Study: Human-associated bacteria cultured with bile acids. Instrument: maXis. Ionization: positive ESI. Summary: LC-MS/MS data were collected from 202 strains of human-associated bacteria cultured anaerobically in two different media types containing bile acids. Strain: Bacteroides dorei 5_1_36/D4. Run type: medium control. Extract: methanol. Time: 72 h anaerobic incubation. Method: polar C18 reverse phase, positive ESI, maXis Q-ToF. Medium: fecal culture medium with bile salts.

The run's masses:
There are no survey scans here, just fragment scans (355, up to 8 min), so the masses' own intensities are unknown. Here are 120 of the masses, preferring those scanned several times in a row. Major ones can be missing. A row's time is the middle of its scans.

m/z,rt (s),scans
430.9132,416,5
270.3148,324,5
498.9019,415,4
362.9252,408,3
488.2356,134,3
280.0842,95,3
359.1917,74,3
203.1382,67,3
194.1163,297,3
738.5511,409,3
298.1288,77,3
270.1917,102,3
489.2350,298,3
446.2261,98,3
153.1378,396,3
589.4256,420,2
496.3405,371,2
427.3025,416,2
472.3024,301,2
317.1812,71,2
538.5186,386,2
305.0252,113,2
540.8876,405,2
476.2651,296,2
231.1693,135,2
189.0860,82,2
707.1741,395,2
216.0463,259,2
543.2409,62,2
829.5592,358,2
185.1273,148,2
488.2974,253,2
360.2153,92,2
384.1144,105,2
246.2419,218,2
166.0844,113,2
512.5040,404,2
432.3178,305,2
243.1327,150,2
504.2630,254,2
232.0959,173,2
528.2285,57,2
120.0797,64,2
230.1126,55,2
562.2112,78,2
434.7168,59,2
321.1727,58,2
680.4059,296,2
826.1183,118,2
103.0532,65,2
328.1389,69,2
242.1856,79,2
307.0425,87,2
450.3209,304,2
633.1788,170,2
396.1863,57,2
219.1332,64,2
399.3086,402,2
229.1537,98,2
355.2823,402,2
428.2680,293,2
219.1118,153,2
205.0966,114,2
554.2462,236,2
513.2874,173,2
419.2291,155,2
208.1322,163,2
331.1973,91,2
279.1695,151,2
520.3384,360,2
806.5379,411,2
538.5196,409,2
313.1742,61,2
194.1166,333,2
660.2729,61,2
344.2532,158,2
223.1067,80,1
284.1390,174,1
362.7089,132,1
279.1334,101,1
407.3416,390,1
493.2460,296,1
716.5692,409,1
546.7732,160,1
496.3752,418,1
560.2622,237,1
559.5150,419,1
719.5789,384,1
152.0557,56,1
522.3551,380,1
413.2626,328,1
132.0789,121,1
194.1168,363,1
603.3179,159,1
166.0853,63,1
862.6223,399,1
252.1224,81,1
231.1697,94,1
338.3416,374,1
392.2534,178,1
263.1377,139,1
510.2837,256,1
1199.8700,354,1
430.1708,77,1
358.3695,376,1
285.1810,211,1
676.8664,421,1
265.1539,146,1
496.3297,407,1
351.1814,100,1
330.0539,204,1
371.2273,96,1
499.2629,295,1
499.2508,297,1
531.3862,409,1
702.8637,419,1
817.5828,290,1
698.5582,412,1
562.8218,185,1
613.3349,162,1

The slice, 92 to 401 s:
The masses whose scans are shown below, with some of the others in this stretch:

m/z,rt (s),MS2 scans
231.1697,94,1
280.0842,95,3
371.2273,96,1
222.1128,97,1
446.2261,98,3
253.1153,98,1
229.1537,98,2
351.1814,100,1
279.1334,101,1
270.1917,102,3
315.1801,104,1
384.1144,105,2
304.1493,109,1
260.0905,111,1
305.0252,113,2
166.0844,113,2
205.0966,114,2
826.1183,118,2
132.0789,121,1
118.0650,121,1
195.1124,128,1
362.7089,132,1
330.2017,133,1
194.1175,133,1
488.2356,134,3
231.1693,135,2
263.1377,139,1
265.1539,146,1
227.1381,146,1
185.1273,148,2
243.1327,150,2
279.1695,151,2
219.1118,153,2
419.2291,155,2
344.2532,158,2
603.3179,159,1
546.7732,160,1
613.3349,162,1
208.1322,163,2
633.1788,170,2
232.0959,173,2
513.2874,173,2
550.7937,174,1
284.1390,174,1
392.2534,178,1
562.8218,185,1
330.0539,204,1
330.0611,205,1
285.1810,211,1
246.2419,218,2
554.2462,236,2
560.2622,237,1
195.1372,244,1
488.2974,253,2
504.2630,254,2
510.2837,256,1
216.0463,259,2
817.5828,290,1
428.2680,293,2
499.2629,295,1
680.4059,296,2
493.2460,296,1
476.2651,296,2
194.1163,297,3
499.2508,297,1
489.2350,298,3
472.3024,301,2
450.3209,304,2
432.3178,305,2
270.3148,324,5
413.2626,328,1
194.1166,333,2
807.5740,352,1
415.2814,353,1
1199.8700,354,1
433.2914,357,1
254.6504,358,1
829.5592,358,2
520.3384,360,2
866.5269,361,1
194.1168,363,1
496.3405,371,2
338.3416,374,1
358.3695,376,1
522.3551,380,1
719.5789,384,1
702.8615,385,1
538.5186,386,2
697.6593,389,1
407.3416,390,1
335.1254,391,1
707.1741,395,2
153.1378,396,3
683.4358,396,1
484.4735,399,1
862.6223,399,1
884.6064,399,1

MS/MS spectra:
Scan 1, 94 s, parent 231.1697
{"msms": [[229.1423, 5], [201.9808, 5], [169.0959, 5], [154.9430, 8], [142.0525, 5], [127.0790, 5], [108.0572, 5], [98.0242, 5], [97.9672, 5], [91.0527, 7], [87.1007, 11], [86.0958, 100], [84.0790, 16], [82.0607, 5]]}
Likely formula C11H22N2O3 ([M+H]+, ion C11H23N2O3+). Likely class: Carboxylic acids and derivatives.
Fragment ions:
98.0242: C4H4NO2+
86.0958: C5H12N+

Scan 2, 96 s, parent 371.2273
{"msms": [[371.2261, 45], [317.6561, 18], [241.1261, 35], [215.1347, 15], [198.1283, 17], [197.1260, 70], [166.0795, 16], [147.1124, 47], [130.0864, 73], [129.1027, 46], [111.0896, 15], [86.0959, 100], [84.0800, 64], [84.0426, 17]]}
Composition C17H31N4O5+; not identified further. This scan alone may not settle the call.
Fragment ions:
371.2261: precursor
147.1124: C6H15N2O2+
130.0864: C6H12NO2+
129.1027: C6H13N2O+
86.0959: C5H12N+
84.0800: C5H10N+

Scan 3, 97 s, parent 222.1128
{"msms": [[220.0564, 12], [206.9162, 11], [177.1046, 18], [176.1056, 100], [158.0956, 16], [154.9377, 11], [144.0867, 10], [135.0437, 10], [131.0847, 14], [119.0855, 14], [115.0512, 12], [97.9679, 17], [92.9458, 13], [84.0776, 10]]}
Likely formula C12H15NO3 ([M+H]+, ion C12H16NO3+).

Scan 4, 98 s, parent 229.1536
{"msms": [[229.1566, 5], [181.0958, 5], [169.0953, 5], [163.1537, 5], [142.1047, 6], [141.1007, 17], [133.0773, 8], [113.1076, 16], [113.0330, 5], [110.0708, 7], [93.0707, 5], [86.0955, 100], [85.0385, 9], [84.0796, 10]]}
Composition C11H21N2O3+; not identified further. This scan alone may not settle the call.
Fragment ions:
229.1566: precursor
113.1076: C6H13N2+
93.0707: C7H9+
86.0955: C5H12N+

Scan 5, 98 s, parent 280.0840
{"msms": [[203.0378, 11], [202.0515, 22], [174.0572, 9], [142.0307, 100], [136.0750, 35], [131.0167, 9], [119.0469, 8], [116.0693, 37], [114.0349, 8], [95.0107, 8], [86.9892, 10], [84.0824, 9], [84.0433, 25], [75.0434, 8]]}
Composition C10H18NO6S+; not identified further. This scan alone may not settle the call.

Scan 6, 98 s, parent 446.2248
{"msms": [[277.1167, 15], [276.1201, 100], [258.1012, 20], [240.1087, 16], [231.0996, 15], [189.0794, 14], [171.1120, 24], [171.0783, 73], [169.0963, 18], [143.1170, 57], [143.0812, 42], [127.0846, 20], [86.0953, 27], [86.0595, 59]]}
Likely formula C18H31N5O8 ([M+H]+, ion C18H32N5O8+). This scan alone may not settle the call.
Fragment ions:
231.0996: C12H13N3O2+•
189.0794: C11H11NO2+•
171.1120: C8H15N2O2+
171.0783: C10H9N3+•
169.0963: C8H13N2O2+
143.1170: C7H15N2O+
143.0812: C6H11N2O2+
86.0595: C4H8NO+

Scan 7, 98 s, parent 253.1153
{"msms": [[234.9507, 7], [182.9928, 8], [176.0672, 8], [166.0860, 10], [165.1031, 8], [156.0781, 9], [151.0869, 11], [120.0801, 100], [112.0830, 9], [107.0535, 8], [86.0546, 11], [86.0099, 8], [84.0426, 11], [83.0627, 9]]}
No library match. Formula: undetermined.

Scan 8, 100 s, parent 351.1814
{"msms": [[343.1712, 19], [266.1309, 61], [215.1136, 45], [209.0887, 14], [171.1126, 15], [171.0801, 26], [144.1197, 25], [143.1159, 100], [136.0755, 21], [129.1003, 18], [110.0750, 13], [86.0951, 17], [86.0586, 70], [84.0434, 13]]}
Best ion formula, uncertain: C19H28ClN2O2+. This scan alone may not settle the call. Much of the strong signal is not assigned to this ion.

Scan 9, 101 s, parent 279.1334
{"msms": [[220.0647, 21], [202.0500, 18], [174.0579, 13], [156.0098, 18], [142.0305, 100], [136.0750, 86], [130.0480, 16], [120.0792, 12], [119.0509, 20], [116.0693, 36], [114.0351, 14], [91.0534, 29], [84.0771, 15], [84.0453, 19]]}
Composition C14H19N2O4+; not identified further. This scan alone may not settle the call.

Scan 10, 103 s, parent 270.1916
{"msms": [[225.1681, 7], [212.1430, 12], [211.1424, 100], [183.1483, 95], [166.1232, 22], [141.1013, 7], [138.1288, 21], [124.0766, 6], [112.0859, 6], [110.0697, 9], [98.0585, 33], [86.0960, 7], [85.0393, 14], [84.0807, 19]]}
[M+H]+ of C12H23N5O2; a weak lead is cyclo(L-Leu-Arg), CC(C)CC1NC(=O)C(CCCNC(=N)N)NC1=O or something close to it. Likely class: Carboxylic acids and derivatives.
Structure candidates for C12H23N5O2 [M+H]+, most likely first:
cyclo(L-Leu-Arg), CC(C)CC1NC(=O)C(CCCNC(=N)N)NC1=O: 44%
CCC(C)C1NC(=O)C(CCCNC(=N)N)NC1=O (in silico): 7%
none of these: 49%
Fragment ions:
211.1424: C9H17N5O+•
183.1483: C10H19N2O+ (loss of C2H5N3O)
166.1232: C10H16NO+
141.1013: C7H13N2O+
124.0766: C7H10NO+
86.0960: C5H12N+
85.0393: C3H5N2O+
84.0807: C5H10N+

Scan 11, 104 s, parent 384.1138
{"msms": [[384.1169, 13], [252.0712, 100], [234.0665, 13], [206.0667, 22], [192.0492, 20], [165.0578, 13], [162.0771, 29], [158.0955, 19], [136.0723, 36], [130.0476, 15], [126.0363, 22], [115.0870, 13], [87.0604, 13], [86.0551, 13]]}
[M+H]+ of C14H17N5O8; best candidate, uncertain: S-N6-succinyladenosine, O=C(O)CC(Nc1ncnc2c1ncn2C1OC(CO)C(O)C1O)C(=O)O.
Structure candidates for C14H17N5O8 [M+H]+, most likely first:
S-N6-succinyladenosine, O=C(O)CC(Nc1ncnc2c1ncn2C1OC(CO)C(O)C1O)C(=O)O: 50%
none of these: 50%
Fragment ions:
384.1169: precursor
165.0578: C12H7N+•
162.0771: C7H8N5+
158.0955: C11H12N+
136.0723: C3H10N3O3+
115.0870: C5H11N2O+

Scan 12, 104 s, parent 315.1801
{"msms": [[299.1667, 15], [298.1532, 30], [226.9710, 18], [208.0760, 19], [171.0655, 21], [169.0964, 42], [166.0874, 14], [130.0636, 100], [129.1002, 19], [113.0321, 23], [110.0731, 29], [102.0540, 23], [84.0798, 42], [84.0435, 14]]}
Best ion formula, uncertain: C17H23N4O2+. This scan alone may not settle the call. Much of the strong signal is not assigned to this ion.

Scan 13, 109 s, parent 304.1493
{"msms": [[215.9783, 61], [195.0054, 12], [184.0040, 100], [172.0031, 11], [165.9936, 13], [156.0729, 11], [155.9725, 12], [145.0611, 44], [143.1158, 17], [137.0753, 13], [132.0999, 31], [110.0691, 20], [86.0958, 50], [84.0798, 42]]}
Best ion formula, uncertain: C12H22N3O6+. This scan alone may not settle the call. Much of the strong signal is not assigned to this ion.

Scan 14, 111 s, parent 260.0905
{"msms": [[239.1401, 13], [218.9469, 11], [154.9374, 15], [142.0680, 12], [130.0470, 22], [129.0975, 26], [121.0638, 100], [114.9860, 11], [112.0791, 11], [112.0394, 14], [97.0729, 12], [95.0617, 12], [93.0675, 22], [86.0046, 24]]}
Best ion formula, uncertain: C14H14NO4+. This scan alone may not settle the call. Much of the strong signal is not assigned to this ion.

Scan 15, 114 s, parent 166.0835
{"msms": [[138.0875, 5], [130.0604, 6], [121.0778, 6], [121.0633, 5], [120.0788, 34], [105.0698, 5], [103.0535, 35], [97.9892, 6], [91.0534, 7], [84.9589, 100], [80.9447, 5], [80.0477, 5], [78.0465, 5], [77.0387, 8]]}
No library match. Formula: undetermined. Losses from the precursor: CH2O2 to 120.0788. Fragments with one fitting formula: 103.0535 C8H7+, 91.0534 C7H7+.

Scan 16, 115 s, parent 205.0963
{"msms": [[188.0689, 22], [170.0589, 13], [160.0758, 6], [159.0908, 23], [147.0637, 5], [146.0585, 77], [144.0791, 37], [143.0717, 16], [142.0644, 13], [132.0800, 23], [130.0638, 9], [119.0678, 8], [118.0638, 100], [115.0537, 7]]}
Composition C11H13N2O2+; not identified further. This scan alone may not settle the call.

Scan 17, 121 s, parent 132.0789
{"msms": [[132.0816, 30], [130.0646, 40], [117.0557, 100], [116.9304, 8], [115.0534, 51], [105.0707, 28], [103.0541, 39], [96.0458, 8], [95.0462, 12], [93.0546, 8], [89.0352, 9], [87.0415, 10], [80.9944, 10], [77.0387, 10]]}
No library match. Formula: undetermined. Losses from the precursor: NH3 to 115.0534. Fragments with one fitting formula: 130.0646 C9H8N+, 115.0534 C9H7+, 103.0541 C8H7+, 93.0546 C3H9O3+, 77.0387 C6H5+. Possible markers: 130.0646 (indole methylene).

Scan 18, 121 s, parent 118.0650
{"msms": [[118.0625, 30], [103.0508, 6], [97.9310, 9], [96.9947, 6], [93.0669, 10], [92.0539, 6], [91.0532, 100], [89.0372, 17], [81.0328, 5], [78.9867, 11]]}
Composition C8H8N+; not identified further. This scan alone may not settle the call.

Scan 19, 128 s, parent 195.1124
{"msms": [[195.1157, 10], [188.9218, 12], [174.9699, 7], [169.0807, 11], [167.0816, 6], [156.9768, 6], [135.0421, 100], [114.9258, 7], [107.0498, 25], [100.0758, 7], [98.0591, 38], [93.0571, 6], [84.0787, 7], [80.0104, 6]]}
Composition C10H15N2O2+; not identified further. This scan alone may not settle the call. Much of the strong signal is not assigned to this ion.

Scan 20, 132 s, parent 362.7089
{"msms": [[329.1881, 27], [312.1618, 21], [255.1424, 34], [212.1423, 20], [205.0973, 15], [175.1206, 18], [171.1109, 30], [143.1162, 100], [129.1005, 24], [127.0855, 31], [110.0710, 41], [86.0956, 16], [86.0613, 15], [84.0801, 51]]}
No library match. Formula: undetermined. Fragments with one fitting formula: 110.0710 C5H8N3+, 86.0956 C5H12N+, 84.0801 C5H10N+. Possible markers: 110.0710 (histidine immonium), 86.0956 (leucine or isoleucine immonium), 84.0801 (lysine or pipecolate immonium).

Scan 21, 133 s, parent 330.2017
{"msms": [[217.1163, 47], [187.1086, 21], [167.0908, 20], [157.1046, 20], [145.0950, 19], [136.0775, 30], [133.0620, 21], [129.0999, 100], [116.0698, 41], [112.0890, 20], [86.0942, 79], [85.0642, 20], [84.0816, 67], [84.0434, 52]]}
Best ion formula, uncertain: C15H28N3O5+. This scan alone may not settle the call.

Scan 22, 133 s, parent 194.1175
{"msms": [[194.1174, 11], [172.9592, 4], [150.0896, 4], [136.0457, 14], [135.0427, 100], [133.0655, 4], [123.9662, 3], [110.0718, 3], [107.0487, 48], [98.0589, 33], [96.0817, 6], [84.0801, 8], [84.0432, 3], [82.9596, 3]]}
Composition C11H16NO2+; not identified further. This scan alone may not settle the call.

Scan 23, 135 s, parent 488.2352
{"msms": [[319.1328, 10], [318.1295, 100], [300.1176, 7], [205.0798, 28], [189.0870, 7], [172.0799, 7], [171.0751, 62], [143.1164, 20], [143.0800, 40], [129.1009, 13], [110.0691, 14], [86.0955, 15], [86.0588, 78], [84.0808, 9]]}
[M+H]+ of C20H33N5O9; a weak lead is CC(C)CC(NC(=O)CN)C(=O)N1CC(O)CC1C(=O)NCC(=O)NC(CCC(=O)O)C(=O)O or something close to it.
Structure candidates for C20H33N5O9 [M+H]+, most likely first:
CC(C)CC(NC(=O)CN)C(=O)N1CC(O)CC1C(=O)NCC(=O)NC(CCC(=O)O)C(=O)O: 41%
CCC(C)C(NC(=O)CN)C(=O)N1CC(O)CC1C(=O)NCC(=O)NC(CCC(=O)O)C(=O)O (in silico): 4%
none of these: 55%
Fragment ions:
318.1295: C12H20N3O7+
300.1176: C12H18N3O6+
189.0870: C7H13N2O4+
171.0751: C5H9N5O2+•
86.0955: C5H12N+
84.0808: C5H10N+

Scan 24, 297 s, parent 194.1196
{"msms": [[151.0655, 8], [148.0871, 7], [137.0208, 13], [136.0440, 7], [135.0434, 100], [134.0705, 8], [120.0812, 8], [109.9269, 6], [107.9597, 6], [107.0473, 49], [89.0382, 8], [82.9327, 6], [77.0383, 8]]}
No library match. Formula: undetermined. Fragments with one fitting formula: 120.0812 C8H10N+.

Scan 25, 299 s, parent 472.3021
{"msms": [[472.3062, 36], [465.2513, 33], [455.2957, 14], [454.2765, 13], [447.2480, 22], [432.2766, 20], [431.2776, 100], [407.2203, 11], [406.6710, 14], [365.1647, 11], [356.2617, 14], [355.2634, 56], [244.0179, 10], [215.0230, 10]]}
Best ion formula, uncertain: C26H43NNaO5+. This scan alone may not settle the call.

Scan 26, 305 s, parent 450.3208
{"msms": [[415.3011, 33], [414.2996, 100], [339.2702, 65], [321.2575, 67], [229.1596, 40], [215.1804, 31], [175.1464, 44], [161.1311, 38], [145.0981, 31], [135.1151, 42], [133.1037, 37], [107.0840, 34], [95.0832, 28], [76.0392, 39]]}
Composition C26H44NO5+; not identified further. This scan alone may not settle the call.

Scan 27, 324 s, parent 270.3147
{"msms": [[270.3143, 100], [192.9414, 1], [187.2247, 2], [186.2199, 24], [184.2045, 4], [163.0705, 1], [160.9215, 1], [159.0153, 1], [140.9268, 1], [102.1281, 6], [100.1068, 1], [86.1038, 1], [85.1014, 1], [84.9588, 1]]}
Composition C18H40N+; not identified further. This scan alone may not settle the call.

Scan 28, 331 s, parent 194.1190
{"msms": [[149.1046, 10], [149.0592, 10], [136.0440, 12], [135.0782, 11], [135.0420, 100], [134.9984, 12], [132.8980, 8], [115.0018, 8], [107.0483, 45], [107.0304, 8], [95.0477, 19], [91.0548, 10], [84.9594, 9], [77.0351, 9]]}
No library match. Formula: undetermined. Fragments with one fitting formula: 91.0548 C7H7+.

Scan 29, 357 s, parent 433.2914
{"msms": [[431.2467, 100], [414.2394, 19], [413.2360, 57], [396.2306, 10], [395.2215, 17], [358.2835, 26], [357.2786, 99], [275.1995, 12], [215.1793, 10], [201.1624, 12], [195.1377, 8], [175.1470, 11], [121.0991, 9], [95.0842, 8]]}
Composition C24H42NaO5+; not identified further. Another ion of the same compound would help confirm this. Much of the strong signal is not assigned to this ion.

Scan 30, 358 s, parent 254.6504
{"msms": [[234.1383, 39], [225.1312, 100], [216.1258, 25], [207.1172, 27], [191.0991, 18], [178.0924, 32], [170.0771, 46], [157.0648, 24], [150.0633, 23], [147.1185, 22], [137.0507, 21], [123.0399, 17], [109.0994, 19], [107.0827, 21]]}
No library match. Formula: undetermined.

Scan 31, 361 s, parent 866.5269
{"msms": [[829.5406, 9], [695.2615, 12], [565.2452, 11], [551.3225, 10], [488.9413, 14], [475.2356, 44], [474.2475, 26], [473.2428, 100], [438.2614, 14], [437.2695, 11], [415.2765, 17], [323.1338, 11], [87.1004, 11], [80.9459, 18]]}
Best ion formula, uncertain: C41H81NNaO14S+. Another ion of the same compound would help confirm this.
Fragment ions:
565.2452: C23H42NaO14+
323.1338: C13H23O9+

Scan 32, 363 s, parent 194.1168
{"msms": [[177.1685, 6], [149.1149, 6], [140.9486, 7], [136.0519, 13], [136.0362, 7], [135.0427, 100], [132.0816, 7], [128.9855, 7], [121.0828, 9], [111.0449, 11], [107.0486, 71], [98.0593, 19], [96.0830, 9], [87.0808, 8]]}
Composition C11H16NO2+; not identified further.
Structure candidates, most likely first:
(4-carboxyphenyl)methyl-trimethylazanium, C[N+](C)(C)Cc1ccc(C(=O)O)cc1 as [M]+: 14%
2-phenyl-2-(trimethylazaniumyl)acetate, C[N+](C)(C)C(C(=O)[O-])c1ccccc1 as [M+H]+: 3%
C[N+](C)(C)CC(=O)c1ccc(O)cc1 as [M]+ (in silico): 3%
none of these: 80%
Fragment ions:
136.0519: C8H8O2+•
132.0816: C9H10N+ (loss of C2H6O2)
111.0449: C6H7O2+ (loss of C5H9N)
107.0486: C7H7O+ (loss of C4H9NO)
98.0593: C5H8NO+ (loss of C6H8O)
87.0808: C5H11O+

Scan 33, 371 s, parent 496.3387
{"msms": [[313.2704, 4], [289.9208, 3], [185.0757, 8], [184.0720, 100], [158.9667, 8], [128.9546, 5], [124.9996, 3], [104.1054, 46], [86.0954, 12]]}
Composition C24H51NO7P+; not identified further. Likely class: Glycerophospholipids. This scan alone may not settle the call.
Fragment ions:
86.0954: C5H12N+

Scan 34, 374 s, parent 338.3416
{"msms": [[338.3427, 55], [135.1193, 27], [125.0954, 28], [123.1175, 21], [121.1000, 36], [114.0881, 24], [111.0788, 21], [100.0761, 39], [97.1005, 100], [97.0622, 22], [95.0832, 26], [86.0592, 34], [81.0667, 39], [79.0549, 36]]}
Composition C22H44NO+; not identified further.

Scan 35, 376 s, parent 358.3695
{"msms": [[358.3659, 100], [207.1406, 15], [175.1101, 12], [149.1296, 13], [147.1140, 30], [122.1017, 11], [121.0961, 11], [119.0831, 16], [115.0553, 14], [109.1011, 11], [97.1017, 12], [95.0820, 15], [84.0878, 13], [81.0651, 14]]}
Best ion formula, uncertain: C22H48NO2+. This scan alone may not settle the call. Much of the strong signal is not assigned to this ion.

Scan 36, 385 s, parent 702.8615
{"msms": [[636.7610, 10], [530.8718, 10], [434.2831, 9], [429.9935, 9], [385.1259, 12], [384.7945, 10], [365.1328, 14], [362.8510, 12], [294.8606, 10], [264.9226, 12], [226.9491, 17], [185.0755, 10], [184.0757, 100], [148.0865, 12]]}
Reads as salt cluster ion. This scan alone may not settle the call.

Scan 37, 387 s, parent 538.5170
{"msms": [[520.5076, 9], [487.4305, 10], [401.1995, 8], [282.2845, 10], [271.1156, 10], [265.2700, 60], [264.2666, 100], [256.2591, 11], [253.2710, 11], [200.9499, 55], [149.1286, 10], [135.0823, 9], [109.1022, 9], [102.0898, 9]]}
Best ion formula, uncertain: C34H68NO3+. Much of the strong signal is not assigned to this ion.

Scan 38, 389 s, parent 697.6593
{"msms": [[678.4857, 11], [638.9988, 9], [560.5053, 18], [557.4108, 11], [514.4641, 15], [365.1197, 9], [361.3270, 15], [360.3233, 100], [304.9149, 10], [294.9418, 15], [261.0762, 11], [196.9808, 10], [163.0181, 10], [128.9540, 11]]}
Composition C44H86N2NaO2+; not identified further. This scan alone may not settle the call.

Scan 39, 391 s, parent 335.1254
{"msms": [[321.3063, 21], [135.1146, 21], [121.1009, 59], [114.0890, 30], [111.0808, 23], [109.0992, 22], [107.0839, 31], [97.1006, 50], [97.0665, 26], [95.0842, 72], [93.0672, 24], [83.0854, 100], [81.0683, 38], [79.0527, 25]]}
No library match. Formula: undetermined. Fragments with one fitting formula: 121.1009 C9H13+, 111.0808 C7H11O+, 97.1006 C7H13+, 83.0854 C6H11+.

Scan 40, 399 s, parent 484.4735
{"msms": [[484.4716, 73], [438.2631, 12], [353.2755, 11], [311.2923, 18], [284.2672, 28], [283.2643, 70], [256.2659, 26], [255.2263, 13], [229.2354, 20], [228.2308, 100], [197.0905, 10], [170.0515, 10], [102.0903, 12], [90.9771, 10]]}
Best ion formula, uncertain: C30H62NO3+.
Fragment ions:
484.4716: precursor
283.2643: C18H35O2+
228.2308: C14H30NO+

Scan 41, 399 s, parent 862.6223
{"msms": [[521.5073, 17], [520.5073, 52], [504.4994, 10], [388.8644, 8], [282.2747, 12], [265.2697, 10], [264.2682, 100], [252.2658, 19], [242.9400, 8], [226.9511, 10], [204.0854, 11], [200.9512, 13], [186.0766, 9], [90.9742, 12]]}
Probably Hex2Cer 34:1;O2, C46H87NO13, as [M+H]+.
Fragment ions:
520.5073: C34H66NO2+
264.2682: C18H34N+
204.0854: C8H14NO5+
186.0766: C8H12NO4+

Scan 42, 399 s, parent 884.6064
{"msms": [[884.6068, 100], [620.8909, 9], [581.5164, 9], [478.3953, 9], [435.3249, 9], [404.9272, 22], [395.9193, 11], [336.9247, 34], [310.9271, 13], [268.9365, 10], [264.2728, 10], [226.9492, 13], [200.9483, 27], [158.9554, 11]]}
Elutes with scan 41, and the two masses fit one molecule, C46H87NO13, as [M+H]+ there and [M+Na]+ here. The ion is then C46H87NNaO13+.

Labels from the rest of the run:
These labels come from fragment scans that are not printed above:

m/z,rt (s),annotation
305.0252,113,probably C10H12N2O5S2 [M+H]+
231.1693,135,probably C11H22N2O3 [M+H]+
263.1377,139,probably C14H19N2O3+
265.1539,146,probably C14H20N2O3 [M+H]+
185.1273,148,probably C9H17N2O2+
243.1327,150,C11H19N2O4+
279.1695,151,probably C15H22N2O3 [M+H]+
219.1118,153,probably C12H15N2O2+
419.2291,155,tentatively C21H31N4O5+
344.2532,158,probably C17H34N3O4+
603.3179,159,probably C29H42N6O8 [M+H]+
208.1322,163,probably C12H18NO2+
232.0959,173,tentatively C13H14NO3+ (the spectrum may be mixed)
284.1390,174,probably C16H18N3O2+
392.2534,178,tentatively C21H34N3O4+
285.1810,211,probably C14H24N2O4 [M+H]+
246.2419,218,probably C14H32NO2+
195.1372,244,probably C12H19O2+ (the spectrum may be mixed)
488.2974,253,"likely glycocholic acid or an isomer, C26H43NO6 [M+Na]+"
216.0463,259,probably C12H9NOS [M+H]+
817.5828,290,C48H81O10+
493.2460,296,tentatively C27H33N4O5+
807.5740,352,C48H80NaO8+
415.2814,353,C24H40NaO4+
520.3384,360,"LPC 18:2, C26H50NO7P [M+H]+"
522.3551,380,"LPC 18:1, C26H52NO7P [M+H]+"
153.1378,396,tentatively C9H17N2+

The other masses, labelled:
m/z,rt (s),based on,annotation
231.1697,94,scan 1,probably C11H22N2O3 [M+H]+
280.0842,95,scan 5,probably C10H18NO6S+
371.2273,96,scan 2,probably C17H31N4O5+
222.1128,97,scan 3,probably C12H15NO3 [M+H]+
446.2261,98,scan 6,probably C18H31N5O8 [M+H]+
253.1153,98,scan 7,unknown
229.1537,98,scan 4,probably C11H21N2O3+
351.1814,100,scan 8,tentatively C19H28ClN2O2+ (the spectrum may be mixed)
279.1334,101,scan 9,probably C14H19N2O4+
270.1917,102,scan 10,"tentatively cyclo(L-Leu-Arg) or an isomer, C12H23N5O2 [M+H]+"
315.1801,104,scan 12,tentatively C17H23N4O2+ (the spectrum may be mixed)
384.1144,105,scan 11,"tentatively S-N6-succinyladenosine, C14H17N5O8 [M+H]+"
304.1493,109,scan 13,tentatively C12H22N3O6+ (the spectrum may be mixed)
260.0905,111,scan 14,tentatively C14H14NO4+ (the spectrum may be mixed)
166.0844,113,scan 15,unknown
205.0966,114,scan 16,probably C11H13N2O2+
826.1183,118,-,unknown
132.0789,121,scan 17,unknown
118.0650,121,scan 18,probably C8H8N+
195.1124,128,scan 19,probably C10H15N2O2+ (the spectrum may be mixed)
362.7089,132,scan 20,unknown
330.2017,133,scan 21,tentatively C15H28N3O5+
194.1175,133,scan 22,probably C11H16NO2+
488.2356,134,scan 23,"tentatively CC(C)CC(NC(=O)CN)C(=O)N1CC(O)CC1C(=O)NCC(=O)NC(CCC(=O)O)C(=O)O or an isomer, C20H33N5O9 [M+H]+"
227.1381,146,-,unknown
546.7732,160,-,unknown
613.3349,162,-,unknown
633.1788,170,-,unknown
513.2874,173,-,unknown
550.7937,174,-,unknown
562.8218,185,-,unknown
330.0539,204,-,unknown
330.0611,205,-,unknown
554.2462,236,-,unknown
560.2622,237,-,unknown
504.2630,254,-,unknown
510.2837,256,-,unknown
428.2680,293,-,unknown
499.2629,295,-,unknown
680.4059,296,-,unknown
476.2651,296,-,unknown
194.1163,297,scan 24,unknown
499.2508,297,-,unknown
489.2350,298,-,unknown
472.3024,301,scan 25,tentatively C26H43NNaO5+
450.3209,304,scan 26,probably C26H44NO5+
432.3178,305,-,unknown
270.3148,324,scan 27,probably C18H40N+
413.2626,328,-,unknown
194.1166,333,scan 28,unknown
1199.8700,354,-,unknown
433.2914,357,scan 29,probably C24H42NaO5+ (the spectrum may be mixed)
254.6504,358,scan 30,unknown
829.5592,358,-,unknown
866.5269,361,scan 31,tentatively C41H81NNaO14S+
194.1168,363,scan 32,C11H16NO2+
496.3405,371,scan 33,probably C24H51NO7P+
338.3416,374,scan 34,probably C22H44NO+
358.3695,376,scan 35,tentatively C22H48NO2+ (the spectrum may be mixed)
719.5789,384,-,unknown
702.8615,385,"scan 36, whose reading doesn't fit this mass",unknown
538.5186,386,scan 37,tentatively C34H68NO3+ (the spectrum may be mixed)
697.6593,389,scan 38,probably C44H86N2NaO2+
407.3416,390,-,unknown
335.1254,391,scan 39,unknown
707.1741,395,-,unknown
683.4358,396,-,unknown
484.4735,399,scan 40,tentatively C30H62NO3+
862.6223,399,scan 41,"likely Hex2Cer 34:1;O2, C46H87NO13 [M+H]+"
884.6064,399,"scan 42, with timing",probably [M+Na]+ of the molecule that gives 862.6223 (likely Hex2Cer 34:1;O2)

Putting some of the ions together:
- At 399 s, 2 masses probably come from one molecule, likely Hex2Cer 34:1;O2 (C46H87NO13): 862.6223 [M+H]+ and 884.6064 [M+Na]+.